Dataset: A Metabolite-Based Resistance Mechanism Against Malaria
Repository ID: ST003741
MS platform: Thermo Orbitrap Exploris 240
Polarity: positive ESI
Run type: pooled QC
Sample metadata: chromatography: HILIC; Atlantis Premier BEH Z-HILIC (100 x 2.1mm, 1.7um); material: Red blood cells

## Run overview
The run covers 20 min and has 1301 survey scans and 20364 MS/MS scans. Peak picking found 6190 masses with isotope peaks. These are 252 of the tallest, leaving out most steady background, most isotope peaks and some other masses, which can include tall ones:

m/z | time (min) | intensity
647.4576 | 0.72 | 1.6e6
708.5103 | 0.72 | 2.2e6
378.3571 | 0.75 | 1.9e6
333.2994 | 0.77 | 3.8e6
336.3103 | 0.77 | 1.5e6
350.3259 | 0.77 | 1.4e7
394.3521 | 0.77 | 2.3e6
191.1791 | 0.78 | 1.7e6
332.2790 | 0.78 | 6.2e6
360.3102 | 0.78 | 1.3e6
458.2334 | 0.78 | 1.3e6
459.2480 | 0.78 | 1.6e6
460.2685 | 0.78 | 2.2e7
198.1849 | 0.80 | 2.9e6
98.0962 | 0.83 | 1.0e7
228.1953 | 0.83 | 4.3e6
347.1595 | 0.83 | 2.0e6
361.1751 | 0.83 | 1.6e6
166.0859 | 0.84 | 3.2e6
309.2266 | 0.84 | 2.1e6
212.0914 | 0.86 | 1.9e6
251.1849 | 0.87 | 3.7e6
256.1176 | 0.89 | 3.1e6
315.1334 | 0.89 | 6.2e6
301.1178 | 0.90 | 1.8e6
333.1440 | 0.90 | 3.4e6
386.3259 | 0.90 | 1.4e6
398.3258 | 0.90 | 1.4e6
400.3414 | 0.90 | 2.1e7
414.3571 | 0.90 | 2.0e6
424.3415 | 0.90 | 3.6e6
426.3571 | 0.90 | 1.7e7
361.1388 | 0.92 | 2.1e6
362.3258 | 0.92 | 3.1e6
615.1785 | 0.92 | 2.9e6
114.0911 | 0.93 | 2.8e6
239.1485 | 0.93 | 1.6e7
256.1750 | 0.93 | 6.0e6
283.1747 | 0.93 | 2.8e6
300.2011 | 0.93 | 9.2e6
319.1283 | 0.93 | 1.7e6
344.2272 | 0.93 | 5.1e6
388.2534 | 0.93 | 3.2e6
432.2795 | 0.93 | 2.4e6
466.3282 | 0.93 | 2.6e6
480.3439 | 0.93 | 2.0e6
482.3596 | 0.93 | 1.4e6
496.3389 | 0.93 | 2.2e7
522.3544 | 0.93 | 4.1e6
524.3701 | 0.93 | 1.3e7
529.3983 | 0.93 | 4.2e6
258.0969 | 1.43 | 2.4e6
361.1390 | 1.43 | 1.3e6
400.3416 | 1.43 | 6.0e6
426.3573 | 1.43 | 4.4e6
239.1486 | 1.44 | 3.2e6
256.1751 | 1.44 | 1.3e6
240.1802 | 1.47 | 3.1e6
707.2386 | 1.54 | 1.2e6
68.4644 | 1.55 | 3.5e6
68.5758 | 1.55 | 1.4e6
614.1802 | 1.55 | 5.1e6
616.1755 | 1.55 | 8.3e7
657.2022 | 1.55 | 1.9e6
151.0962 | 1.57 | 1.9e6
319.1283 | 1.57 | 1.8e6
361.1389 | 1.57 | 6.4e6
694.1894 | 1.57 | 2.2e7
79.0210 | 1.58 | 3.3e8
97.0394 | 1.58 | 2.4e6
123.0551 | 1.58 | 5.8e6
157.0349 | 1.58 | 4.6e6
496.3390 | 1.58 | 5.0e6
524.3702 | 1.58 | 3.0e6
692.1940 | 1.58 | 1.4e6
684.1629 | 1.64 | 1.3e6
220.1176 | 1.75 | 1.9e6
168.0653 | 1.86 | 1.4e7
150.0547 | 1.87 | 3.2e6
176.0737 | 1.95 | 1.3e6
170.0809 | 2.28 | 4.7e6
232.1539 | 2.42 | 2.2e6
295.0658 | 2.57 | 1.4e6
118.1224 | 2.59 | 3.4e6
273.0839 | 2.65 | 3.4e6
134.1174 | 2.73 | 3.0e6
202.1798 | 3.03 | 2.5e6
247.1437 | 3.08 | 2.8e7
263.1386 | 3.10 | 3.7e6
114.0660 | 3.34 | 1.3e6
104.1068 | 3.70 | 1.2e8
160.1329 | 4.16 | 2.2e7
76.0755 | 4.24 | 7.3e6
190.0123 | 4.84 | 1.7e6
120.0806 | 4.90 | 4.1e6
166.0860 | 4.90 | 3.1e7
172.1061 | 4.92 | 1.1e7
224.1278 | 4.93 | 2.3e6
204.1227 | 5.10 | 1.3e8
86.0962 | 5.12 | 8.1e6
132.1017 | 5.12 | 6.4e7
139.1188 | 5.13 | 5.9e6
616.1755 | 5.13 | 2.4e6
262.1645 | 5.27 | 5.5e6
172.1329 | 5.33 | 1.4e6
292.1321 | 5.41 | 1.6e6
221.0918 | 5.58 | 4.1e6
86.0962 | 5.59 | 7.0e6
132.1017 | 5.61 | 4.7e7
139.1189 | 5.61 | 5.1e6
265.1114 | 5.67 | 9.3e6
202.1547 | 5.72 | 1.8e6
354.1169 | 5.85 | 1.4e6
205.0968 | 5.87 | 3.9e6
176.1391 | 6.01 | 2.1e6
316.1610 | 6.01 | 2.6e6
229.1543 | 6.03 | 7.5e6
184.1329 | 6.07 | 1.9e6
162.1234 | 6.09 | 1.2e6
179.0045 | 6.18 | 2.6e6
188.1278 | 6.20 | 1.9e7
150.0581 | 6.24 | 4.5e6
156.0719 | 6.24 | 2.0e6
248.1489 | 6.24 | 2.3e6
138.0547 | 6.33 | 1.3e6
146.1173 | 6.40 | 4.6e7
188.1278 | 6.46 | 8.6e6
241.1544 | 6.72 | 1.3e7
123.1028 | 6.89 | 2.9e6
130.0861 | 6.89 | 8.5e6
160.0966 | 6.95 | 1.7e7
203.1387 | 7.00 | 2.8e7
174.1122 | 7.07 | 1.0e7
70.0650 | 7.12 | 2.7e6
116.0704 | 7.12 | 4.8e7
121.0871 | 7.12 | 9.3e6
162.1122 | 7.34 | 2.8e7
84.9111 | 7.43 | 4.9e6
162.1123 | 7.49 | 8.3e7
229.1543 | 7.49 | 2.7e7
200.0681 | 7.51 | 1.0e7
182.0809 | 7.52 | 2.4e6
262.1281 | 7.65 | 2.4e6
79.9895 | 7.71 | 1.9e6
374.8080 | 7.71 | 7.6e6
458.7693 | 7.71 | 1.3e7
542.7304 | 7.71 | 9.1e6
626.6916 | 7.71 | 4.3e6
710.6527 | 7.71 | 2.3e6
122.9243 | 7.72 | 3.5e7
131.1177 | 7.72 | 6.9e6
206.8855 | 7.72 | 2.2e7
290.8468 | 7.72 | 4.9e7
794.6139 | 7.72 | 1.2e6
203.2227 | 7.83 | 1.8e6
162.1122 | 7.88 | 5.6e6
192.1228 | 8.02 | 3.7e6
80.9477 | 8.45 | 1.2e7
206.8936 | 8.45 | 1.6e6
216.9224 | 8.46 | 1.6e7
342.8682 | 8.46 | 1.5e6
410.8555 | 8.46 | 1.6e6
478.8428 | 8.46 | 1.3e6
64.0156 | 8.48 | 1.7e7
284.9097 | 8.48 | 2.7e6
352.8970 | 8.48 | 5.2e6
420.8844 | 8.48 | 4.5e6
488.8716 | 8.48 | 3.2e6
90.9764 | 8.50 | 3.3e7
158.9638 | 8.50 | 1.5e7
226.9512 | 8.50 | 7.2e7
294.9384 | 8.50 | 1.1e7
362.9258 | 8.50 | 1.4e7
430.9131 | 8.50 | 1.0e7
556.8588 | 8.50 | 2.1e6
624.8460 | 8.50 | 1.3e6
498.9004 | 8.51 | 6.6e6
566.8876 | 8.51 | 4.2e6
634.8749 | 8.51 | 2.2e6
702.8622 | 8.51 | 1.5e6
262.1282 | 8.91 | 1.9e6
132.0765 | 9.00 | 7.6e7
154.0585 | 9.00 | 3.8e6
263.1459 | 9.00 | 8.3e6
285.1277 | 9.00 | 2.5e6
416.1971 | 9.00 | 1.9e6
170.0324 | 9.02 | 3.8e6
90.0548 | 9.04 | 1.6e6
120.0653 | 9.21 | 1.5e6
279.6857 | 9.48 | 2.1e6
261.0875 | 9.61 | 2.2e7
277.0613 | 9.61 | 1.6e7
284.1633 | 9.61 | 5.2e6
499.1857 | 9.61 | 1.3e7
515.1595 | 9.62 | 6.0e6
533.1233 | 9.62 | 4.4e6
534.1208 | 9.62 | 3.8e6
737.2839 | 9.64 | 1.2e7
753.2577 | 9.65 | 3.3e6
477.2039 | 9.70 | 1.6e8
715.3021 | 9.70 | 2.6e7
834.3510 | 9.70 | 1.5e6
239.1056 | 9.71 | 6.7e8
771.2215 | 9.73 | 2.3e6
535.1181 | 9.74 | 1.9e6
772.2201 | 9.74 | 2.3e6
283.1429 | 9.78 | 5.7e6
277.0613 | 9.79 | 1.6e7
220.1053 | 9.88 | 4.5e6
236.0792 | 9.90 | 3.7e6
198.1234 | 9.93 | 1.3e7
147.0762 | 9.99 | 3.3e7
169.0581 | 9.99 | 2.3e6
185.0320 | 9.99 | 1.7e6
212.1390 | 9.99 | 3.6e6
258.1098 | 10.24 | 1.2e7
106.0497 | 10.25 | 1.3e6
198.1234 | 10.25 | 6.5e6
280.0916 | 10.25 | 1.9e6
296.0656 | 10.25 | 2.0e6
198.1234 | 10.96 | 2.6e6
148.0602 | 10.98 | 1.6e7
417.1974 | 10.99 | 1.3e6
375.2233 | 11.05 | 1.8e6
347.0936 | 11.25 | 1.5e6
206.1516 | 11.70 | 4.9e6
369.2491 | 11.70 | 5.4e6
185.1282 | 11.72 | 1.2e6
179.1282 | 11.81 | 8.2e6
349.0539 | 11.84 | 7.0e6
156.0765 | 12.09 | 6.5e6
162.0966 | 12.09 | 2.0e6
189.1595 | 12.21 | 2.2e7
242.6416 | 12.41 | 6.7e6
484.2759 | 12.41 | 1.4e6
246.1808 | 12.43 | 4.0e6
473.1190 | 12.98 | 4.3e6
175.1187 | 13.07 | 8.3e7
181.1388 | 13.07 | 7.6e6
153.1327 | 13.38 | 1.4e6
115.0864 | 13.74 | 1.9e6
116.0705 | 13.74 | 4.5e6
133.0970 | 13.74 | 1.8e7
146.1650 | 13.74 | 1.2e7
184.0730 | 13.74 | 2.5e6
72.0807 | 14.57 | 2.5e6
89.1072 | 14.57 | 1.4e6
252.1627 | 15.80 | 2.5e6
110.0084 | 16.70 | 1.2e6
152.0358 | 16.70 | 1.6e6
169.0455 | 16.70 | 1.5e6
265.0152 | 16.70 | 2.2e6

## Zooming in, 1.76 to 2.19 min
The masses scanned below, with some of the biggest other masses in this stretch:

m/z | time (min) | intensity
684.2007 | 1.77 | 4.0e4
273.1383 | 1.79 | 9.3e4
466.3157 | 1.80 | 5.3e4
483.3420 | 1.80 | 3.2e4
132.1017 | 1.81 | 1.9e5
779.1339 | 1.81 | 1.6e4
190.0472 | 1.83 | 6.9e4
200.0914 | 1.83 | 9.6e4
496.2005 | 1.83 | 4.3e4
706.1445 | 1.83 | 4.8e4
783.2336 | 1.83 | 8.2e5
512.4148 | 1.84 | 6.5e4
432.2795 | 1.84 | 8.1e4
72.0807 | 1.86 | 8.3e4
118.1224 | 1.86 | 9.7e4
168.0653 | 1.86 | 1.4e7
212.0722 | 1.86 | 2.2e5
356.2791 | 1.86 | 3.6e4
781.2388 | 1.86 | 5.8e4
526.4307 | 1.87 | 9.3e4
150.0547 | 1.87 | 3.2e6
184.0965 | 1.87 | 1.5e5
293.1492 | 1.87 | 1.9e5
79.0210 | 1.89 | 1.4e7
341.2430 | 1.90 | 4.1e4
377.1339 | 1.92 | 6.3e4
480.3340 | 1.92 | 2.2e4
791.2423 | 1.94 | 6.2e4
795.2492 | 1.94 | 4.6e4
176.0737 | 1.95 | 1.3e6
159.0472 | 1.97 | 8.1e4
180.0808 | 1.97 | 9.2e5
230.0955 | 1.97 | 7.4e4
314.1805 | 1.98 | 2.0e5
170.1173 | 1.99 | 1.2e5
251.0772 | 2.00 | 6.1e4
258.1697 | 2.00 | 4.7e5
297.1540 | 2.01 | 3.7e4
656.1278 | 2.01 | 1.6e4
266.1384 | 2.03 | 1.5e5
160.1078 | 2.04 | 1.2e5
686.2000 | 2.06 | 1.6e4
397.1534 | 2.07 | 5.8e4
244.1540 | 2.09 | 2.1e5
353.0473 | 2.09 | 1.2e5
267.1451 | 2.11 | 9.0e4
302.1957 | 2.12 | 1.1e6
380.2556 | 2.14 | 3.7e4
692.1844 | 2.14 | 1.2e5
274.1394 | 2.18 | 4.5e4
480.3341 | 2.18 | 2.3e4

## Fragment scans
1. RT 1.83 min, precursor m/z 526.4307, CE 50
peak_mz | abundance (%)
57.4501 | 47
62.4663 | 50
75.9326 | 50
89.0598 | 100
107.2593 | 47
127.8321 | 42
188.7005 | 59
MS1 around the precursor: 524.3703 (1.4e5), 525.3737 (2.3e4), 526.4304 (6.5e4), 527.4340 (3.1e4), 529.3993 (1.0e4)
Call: Ion formula probably C27H60NO8+. This scan alone may not settle the call. Much of the strong signal is not assigned to this ion.

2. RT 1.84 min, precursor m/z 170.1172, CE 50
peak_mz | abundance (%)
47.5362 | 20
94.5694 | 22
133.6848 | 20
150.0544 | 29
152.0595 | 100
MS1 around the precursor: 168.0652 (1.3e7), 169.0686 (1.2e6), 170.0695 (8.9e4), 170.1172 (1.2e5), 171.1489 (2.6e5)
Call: Ion formula probably C9H16NO2+. Much of the strong signal is not assigned to this ion. The spectrum may be mixed.

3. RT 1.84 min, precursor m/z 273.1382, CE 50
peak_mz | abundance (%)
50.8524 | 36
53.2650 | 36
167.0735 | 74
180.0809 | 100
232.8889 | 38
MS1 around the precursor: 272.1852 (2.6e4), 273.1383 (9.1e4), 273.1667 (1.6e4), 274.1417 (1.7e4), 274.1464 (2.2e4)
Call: Ion formula probably C19H17N2+.
Chance of each structure for C19H16N2 [M+H]+:
  N,N'-diphenylbenzenecarboximidamide, c1ccc(N=C(Nc2ccccc2)c2ccccc2)cc1 0.15
  other 0.85
Assigned peaks:
  m/z 167.0735 C12H9N+•
  m/z 180.0809 C13H10N+ (C6H7N lost)

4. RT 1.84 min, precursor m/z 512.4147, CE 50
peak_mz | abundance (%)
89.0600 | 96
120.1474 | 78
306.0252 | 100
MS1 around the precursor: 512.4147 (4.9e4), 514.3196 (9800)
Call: Ion formula probably C26H58NO8+. Much of the strong signal is not assigned to this ion.

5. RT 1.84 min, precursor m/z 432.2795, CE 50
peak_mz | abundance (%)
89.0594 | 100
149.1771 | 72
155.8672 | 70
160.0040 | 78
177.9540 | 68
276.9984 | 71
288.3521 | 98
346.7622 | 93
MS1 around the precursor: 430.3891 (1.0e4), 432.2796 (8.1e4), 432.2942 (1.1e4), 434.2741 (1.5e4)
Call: Ion formula probably C18H42NO10+. This scan alone may not settle the call. Much of the strong signal is not assigned to this ion.

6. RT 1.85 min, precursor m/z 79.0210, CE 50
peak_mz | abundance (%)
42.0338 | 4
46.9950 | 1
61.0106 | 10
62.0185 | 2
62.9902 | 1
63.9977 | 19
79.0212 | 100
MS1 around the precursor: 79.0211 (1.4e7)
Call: Likely Dimethyl sulfoxide, C[S+](C)[O-] (C2H6OS, [M+H]+).
Chance of each structure for C2H6OS [M+H]+:
  Dimethyl sulfoxide, C[S+](C)[O-] 0.77
  other 0.23
Assigned peaks:
  m/z 61.0106 C2H5S+ (H2O lost)
  m/z 62.9902 CH3OS+ (CH4 lost)
  m/z 79.0212 C2H7OS+ precursor

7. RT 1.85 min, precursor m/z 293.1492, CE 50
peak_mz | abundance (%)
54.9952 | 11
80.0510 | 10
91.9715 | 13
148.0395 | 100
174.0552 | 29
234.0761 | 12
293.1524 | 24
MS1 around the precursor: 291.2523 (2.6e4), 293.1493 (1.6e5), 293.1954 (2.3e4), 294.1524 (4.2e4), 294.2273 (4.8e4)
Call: Ion formula probably C15H21N2O4+.
Chance of each structure:
  C[N+](C)(C)CC(O)CC(=O)Oc1ccc2c(c1)CC(=O)N2 as [M]+ (in silico) 0.14
  CCCNC(c1ccc2[nH]c(=O)oc2c1)C1COCCO1 as [M+H]+ 0.04
  other 0.82
Assigned peaks:
  m/z 148.0395 C8H6NO2+
  m/z 174.0552 C10H8NO2+
  m/z 234.0761 C12H12NO4+ (C3H9N lost)
  m/z 293.1524 C15H21N2O4+ precursor

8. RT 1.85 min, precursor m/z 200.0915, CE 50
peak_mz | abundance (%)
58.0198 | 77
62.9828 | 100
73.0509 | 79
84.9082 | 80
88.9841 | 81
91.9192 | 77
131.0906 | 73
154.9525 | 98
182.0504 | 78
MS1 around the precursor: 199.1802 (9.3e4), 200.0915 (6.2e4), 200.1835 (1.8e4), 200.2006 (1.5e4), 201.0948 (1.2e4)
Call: The ion is C9H14NO4+. This scan alone may not settle the call. Much of the strong signal is not assigned to this ion.

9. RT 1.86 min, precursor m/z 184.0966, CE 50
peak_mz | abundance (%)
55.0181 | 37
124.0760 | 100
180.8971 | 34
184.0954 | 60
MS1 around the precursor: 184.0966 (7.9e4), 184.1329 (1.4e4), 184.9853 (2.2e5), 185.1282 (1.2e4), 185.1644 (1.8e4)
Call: C9H14NO3+; most likely C9H13NO3 as [M+H]+. No structure assigned.
Chance of each structure for C9H13NO3 [M+H]+:
  (3-oxo-8-azabicyclo[3.2.1]octan-6-yl) acetate, CC(=O)OC1CC2CC(=O)CC1N2 0.14
  methyl (2S)-1-prop-2-enoylpyrrolidine-2-carboxylate, C=CC(=O)N1CCCC1C(=O)OC 0.06
  other 0.80
Assigned peaks:
  m/z 55.0181 C3H3O+
  m/z 124.0760 C7H10NO+ (C2H4O2 lost)
  m/z 184.0954 C9H14NO3+ precursor

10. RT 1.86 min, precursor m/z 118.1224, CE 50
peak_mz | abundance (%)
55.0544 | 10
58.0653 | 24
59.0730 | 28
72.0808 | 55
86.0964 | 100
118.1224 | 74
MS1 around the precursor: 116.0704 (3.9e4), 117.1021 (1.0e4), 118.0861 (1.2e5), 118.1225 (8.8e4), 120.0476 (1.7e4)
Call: C6H16NO+; most likely C6H15NO as [M+H]+. No structure assigned. The spectrum may be mixed.
Assigned peaks:
  m/z 55.0544 C4H7+
  m/z 58.0653 C3H8N+ (C3H8O lost)
  m/z 72.0808 C4H10N+ (C2H6O lost)
  m/z 86.0964 C5H12N+ (CH4O lost)
  m/z 118.1224 C6H16NO+ precursor

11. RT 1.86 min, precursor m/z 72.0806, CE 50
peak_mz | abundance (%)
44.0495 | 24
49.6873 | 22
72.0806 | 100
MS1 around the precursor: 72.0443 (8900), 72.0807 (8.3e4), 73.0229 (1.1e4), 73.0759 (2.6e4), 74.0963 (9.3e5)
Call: C4H10N+; most likely C4H9N as [M+H]+. No structure assigned. This scan alone may not settle the call.
Chance of each structure for C4H9N [M+H]+:
  Pyrrolidine, C1CCNC1 0.35
  other 0.65
Assigned peaks:
  m/z 44.0495 C2H6N+ (C2H4 lost)
  m/z 72.0806 C4H10N+ precursor

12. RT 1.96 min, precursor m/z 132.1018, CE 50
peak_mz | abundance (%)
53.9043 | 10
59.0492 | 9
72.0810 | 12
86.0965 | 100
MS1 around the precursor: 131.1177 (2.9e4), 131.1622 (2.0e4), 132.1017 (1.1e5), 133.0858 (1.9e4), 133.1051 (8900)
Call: C6H14NO2+; most likely C6H13NO2 as [M+H]+. No structure assigned. Likely class: Carboxylic acids and derivatives.
Chance of each structure for C6H13NO2 [M+H]+:
  N-Methylvaline, CNC(C(=O)O)C(C)C 0.12
  other 0.88
Assigned peaks:
  m/z 59.0492 C3H7O+ (C3H7NO lost)
  m/z 72.0810 C4H10N+ (C2H4O2 lost)
  m/z 86.0965 C5H12N+ (CH2O2 lost)

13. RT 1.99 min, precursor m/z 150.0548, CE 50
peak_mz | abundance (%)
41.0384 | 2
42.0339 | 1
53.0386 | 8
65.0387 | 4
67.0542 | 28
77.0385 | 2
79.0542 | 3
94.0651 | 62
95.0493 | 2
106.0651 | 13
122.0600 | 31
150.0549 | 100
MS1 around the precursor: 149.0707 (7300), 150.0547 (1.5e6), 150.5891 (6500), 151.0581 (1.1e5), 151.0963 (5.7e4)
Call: The ion is C8H8NO2+. Likely class: Pyridines and derivatives.
Assigned peaks:
  m/z 53.0386 C4H5+ (C4H3NO2 lost)
  m/z 65.0387 C5H5+ (C3H3NO2 lost)
  m/z 67.0542 C5H7+ (C3HNO2 lost)
  m/z 79.0542 C6H7+ (C2HNO2 lost)
  m/z 94.0651 C6H8N+ (C2O2 lost)
  m/z 106.0651 C7H8N+ (CO2 lost)
  m/z 122.0600 C7H8NO+ (CO lost)
  m/z 150.0549 C8H8NO2+ precursor

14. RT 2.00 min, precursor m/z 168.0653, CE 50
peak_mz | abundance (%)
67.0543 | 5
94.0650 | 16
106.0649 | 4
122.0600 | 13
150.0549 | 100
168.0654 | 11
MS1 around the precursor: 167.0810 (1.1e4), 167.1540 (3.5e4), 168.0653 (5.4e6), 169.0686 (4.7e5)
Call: C8H10NO3+; most likely C8H9NO3 as [M+H]+. No structure assigned. Likely class: Pyridines and derivatives.
Chance of each structure for C8H9NO3 [M+H]+:
  Pyridoxal, Cc1ncc(CO)c(C=O)c1O 0.15
  other 0.85
Assigned peaks:
  m/z 67.0543 C5H7+
  m/z 94.0650 C6H8N+ (C2H2O3 lost)
  m/z 106.0649 C7H8N+ (CH2O3 lost)
  m/z 122.0600 C7H8NO+ (CH2O2 lost)
  m/z 150.0549 C8H8NO2+ (H2O lost)
  m/z 168.0654 C8H10NO3+ precursor

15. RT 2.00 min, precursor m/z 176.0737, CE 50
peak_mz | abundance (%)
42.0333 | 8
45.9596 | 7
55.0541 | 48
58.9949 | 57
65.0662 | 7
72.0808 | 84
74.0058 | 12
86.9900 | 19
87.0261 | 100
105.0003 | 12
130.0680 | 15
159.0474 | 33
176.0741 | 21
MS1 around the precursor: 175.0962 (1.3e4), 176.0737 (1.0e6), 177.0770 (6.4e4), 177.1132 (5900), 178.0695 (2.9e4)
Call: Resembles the [M+H]+ spectrum of S-allyl-L-cysteine (C=CCSCC(N)C(=O)O, m/z 162.0583); the precursor differs by +CH2. Ion C7H14NO2S+, neutral C7H13NO2S. The link is tentative.
Assigned peaks:
  m/z 42.0333 C2H4N+
  m/z 55.0541 C4H7+
  m/z 58.9949 C2H3S+
  m/z 74.0058 C2H4NS+
  m/z 86.9900 C3H3OS+ (C4H11NO lost)
  m/z 87.0261 C4H7S+ (C3H7NO2 lost)
  m/z 130.0680 C6H12NS+ (CH2O2 lost)
  m/z 159.0474 C7H11O2S+ (NH3 lost)
  m/z 176.0741 C7H14NO2S+ precursor

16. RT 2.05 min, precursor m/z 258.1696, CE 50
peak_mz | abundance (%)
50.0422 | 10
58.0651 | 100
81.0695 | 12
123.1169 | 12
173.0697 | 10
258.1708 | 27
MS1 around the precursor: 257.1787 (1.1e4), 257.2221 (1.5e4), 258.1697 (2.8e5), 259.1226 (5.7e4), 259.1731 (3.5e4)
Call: The ion is C13H24NO4+.
Chance of each structure for C13H23NO4 [M+H]+:
  4-oxo-4-(2,2,6,6-tetramethylpiperidin-4-yl)oxybutanoic acid, CC1(C)CC(OC(=O)CCC(=O)O)CC(C)(C)N1 0.15
  COC(=O)CC(=O)OC1CC(C)(C)NC(C)(C)C1 0.05
  C=CCN(C(=O)OC(C)(C)C)C(=O)OC(C)(C)C 0.04
  other 0.76
Assigned peaks:
  m/z 58.0651 C3H8N+
  m/z 81.0695 C6H9+
  m/z 123.1169 C9H15+
  m/z 258.1708 C13H24NO4+ precursor

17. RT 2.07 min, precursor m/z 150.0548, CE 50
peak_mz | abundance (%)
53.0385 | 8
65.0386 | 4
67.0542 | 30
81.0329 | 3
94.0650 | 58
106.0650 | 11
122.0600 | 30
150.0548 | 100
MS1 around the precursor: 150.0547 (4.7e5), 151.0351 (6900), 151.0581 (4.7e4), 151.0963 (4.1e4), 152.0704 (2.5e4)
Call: Appears at about the same time as scan 14, and together they fit one molecule, C8H9NO3, as [M+H]+ there and [M+H-H2O]+ here. So this ion is probably C8H8NO2+.
Assigned peaks:
  m/z 53.0385 C4H5+ (C4H3NO2 lost)
  m/z 65.0386 C5H5+ (C3H3NO2 lost)
  m/z 67.0542 C5H7+ (C3HNO2 lost)
  m/z 81.0329 C5H5O+ (C3H3NO lost)
  m/z 94.0650 C6H8N+ (C2O2 lost)
  m/z 106.0650 C7H8N+ (CO2 lost)
  m/z 122.0600 C7H8NO+ (CO lost)
  m/z 150.0548 C8H8NO2+ precursor

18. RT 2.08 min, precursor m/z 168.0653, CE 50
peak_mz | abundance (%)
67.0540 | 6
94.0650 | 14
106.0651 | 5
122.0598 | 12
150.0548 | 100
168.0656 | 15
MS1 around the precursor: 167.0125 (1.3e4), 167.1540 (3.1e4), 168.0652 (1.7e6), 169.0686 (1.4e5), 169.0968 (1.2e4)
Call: C8H10NO3+; most likely C8H9NO3 as [M+H]+. No structure assigned. Likely class: Pyridines and derivatives.
Chance of each structure for C8H9NO3 [M+H]+:
  Pyridoxal, Cc1ncc(CO)c(C=O)c1O 0.15
  other 0.85
Assigned peaks:
  m/z 67.0540 C5H7+
  m/z 94.0650 C6H8N+ (C2H2O3 lost)
  m/z 106.0651 C7H8N+ (CH2O3 lost)
  m/z 122.0598 C7H8NO+ (CH2O2 lost)
  m/z 150.0548 C8H8NO2+ (H2O lost)
  m/z 168.0656 C8H10NO3+ precursor

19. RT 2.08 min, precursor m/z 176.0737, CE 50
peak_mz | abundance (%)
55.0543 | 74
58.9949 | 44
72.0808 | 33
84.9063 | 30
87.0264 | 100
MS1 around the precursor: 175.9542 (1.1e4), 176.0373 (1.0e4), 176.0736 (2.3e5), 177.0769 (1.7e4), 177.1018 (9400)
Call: The ion is C7H14NO2S+. Likely class: Carboxylic acids and derivatives.
Assigned peaks:
  m/z 55.0543 C4H7+
  m/z 58.9949 C2H3S+
  m/z 72.0808 C4H10N+
  m/z 87.0264 C4H7S+ (C3H7NO2 lost)

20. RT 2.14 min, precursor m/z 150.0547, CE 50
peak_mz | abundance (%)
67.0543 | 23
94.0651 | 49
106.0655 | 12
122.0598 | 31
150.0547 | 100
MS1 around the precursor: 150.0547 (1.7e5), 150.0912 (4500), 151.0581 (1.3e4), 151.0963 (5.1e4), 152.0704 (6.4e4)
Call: Elutes with scan 14, and together they fit one molecule, C8H9NO3, as [M+H]+ there and [M+H-H2O]+ here. That would make the ion C8H8NO2+.
Chance of each structure for C8H9NO3 [M+H-H2O]+:
  Pyridoxal, Cc1ncc(CO)c(C=O)c1O 0.18
  other 0.82
Assigned peaks:
  m/z 67.0543 C5H7+ (C3HNO2 lost)
  m/z 94.0651 C6H8N+ (C2O2 lost)
  m/z 106.0655 C7H8N+ (CO2 lost)
  m/z 122.0598 C7H8NO+ (CO lost)
  m/z 150.0547 C8H8NO2+ precursor

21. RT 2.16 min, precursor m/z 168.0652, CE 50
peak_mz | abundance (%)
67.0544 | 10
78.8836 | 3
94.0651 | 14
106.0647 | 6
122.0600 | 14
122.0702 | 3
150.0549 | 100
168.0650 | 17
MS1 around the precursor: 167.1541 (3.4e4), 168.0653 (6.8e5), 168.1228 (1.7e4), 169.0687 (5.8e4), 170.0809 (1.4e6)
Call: C8H10NO3+; most likely C8H9NO3 as [M+H]+. No structure assigned. Likely class: Pyridines and derivatives.
Chance of each structure for C8H9NO3 [M+H]+:
  Pyridoxal, Cc1ncc(CO)c(C=O)c1O 0.15
  other 0.85
Assigned peaks:
  m/z 67.0544 C5H7+
  m/z 94.0651 C6H8N+ (C2H2O3 lost)
  m/z 106.0647 C7H8N+ (CH2O3 lost)
  m/z 122.0600 C7H8NO+ (CH2O2 lost)
  m/z 150.0549 C8H8NO2+ (H2O lost)
  m/z 168.0650 C8H10NO3+ precursor

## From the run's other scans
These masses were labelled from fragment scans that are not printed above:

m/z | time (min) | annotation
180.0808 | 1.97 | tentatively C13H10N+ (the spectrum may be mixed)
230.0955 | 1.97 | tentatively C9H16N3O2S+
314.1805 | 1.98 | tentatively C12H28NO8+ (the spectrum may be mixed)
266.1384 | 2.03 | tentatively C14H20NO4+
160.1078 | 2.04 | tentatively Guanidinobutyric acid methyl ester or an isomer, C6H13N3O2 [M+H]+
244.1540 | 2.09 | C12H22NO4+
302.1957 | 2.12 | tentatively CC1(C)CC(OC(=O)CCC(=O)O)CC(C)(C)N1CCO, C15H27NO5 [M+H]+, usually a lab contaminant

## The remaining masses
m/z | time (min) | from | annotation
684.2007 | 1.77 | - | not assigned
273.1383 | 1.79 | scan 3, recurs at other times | tentatively C19H17N2+ (perhaps background, or a peak's tail)
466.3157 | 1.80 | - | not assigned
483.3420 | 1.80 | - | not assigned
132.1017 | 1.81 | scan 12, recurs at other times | probably C6H13NO2 [M+H]+ (perhaps background, or a peak's tail)
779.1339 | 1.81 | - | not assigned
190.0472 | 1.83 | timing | probably [M+Na]+ of the molecule that gives 168.0653 (C8H9NO3)
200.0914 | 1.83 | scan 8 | probably C9H14NO4+ (the spectrum may be mixed)
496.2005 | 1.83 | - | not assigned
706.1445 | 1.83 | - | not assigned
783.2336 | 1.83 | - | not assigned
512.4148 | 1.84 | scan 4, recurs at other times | tentatively C26H58NO8+ (the spectrum may be mixed) (perhaps background, or a peak's tail)
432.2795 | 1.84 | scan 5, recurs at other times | tentatively C18H42NO10+ (the spectrum may be mixed) (perhaps background, or a peak's tail)
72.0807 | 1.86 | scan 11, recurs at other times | probably C4H9N [M+H]+ (perhaps background, or a peak's tail)
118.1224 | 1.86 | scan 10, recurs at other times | probably C6H15NO [M+H]+ (the spectrum may be mixed) (perhaps background, or a peak's tail)
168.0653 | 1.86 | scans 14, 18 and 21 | probably C8H9NO3 [M+H]+
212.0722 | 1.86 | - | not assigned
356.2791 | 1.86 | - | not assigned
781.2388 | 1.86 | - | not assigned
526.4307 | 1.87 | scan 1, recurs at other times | tentatively C27H60NO8+ (the spectrum may be mixed) (perhaps background, or a peak's tail)
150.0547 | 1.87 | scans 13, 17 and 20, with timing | probably [M+H-H2O]+ of the molecule that gives 168.0653 (C8H9NO3)
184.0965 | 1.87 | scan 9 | probably C9H13NO3 [M+H]+
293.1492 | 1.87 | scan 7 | tentatively C15H21N2O4+
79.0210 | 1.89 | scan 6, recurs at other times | likely Dimethyl sulfoxide, C2H6OS [M+H]+, usually a lab contaminant (perhaps background, or a peak's tail)
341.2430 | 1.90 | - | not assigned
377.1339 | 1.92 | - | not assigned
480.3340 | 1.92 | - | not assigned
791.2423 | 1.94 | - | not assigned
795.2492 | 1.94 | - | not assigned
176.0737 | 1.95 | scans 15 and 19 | probably C7H13NO2S [M+H]+
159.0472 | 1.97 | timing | probably [M+H-NH3]+ of the molecule that gives 176.0737 (C7H13NO2S)
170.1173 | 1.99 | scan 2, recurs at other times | tentatively C9H16NO2+ (the spectrum may be mixed) (perhaps background, or a peak's tail)
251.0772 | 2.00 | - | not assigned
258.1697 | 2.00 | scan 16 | C13H24NO4+
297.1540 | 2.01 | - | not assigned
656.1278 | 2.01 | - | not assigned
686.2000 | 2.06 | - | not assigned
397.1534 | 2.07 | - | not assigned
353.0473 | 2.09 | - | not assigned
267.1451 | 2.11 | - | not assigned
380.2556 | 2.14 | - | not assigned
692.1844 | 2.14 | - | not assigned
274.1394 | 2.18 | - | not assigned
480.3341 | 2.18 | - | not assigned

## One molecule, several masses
- At 1.86 min, 3 masses probably come from one molecule, C8H9NO3: 168.0653 [M+H]+, 190.0472 [M+Na]+ and 150.0547 [M+H-H2O]+.
- At 1.95 min, 2 masses probably come from one molecule, C7H13NO2S: 176.0737 [M+H]+ and 159.0472 [M+H-NH3]+.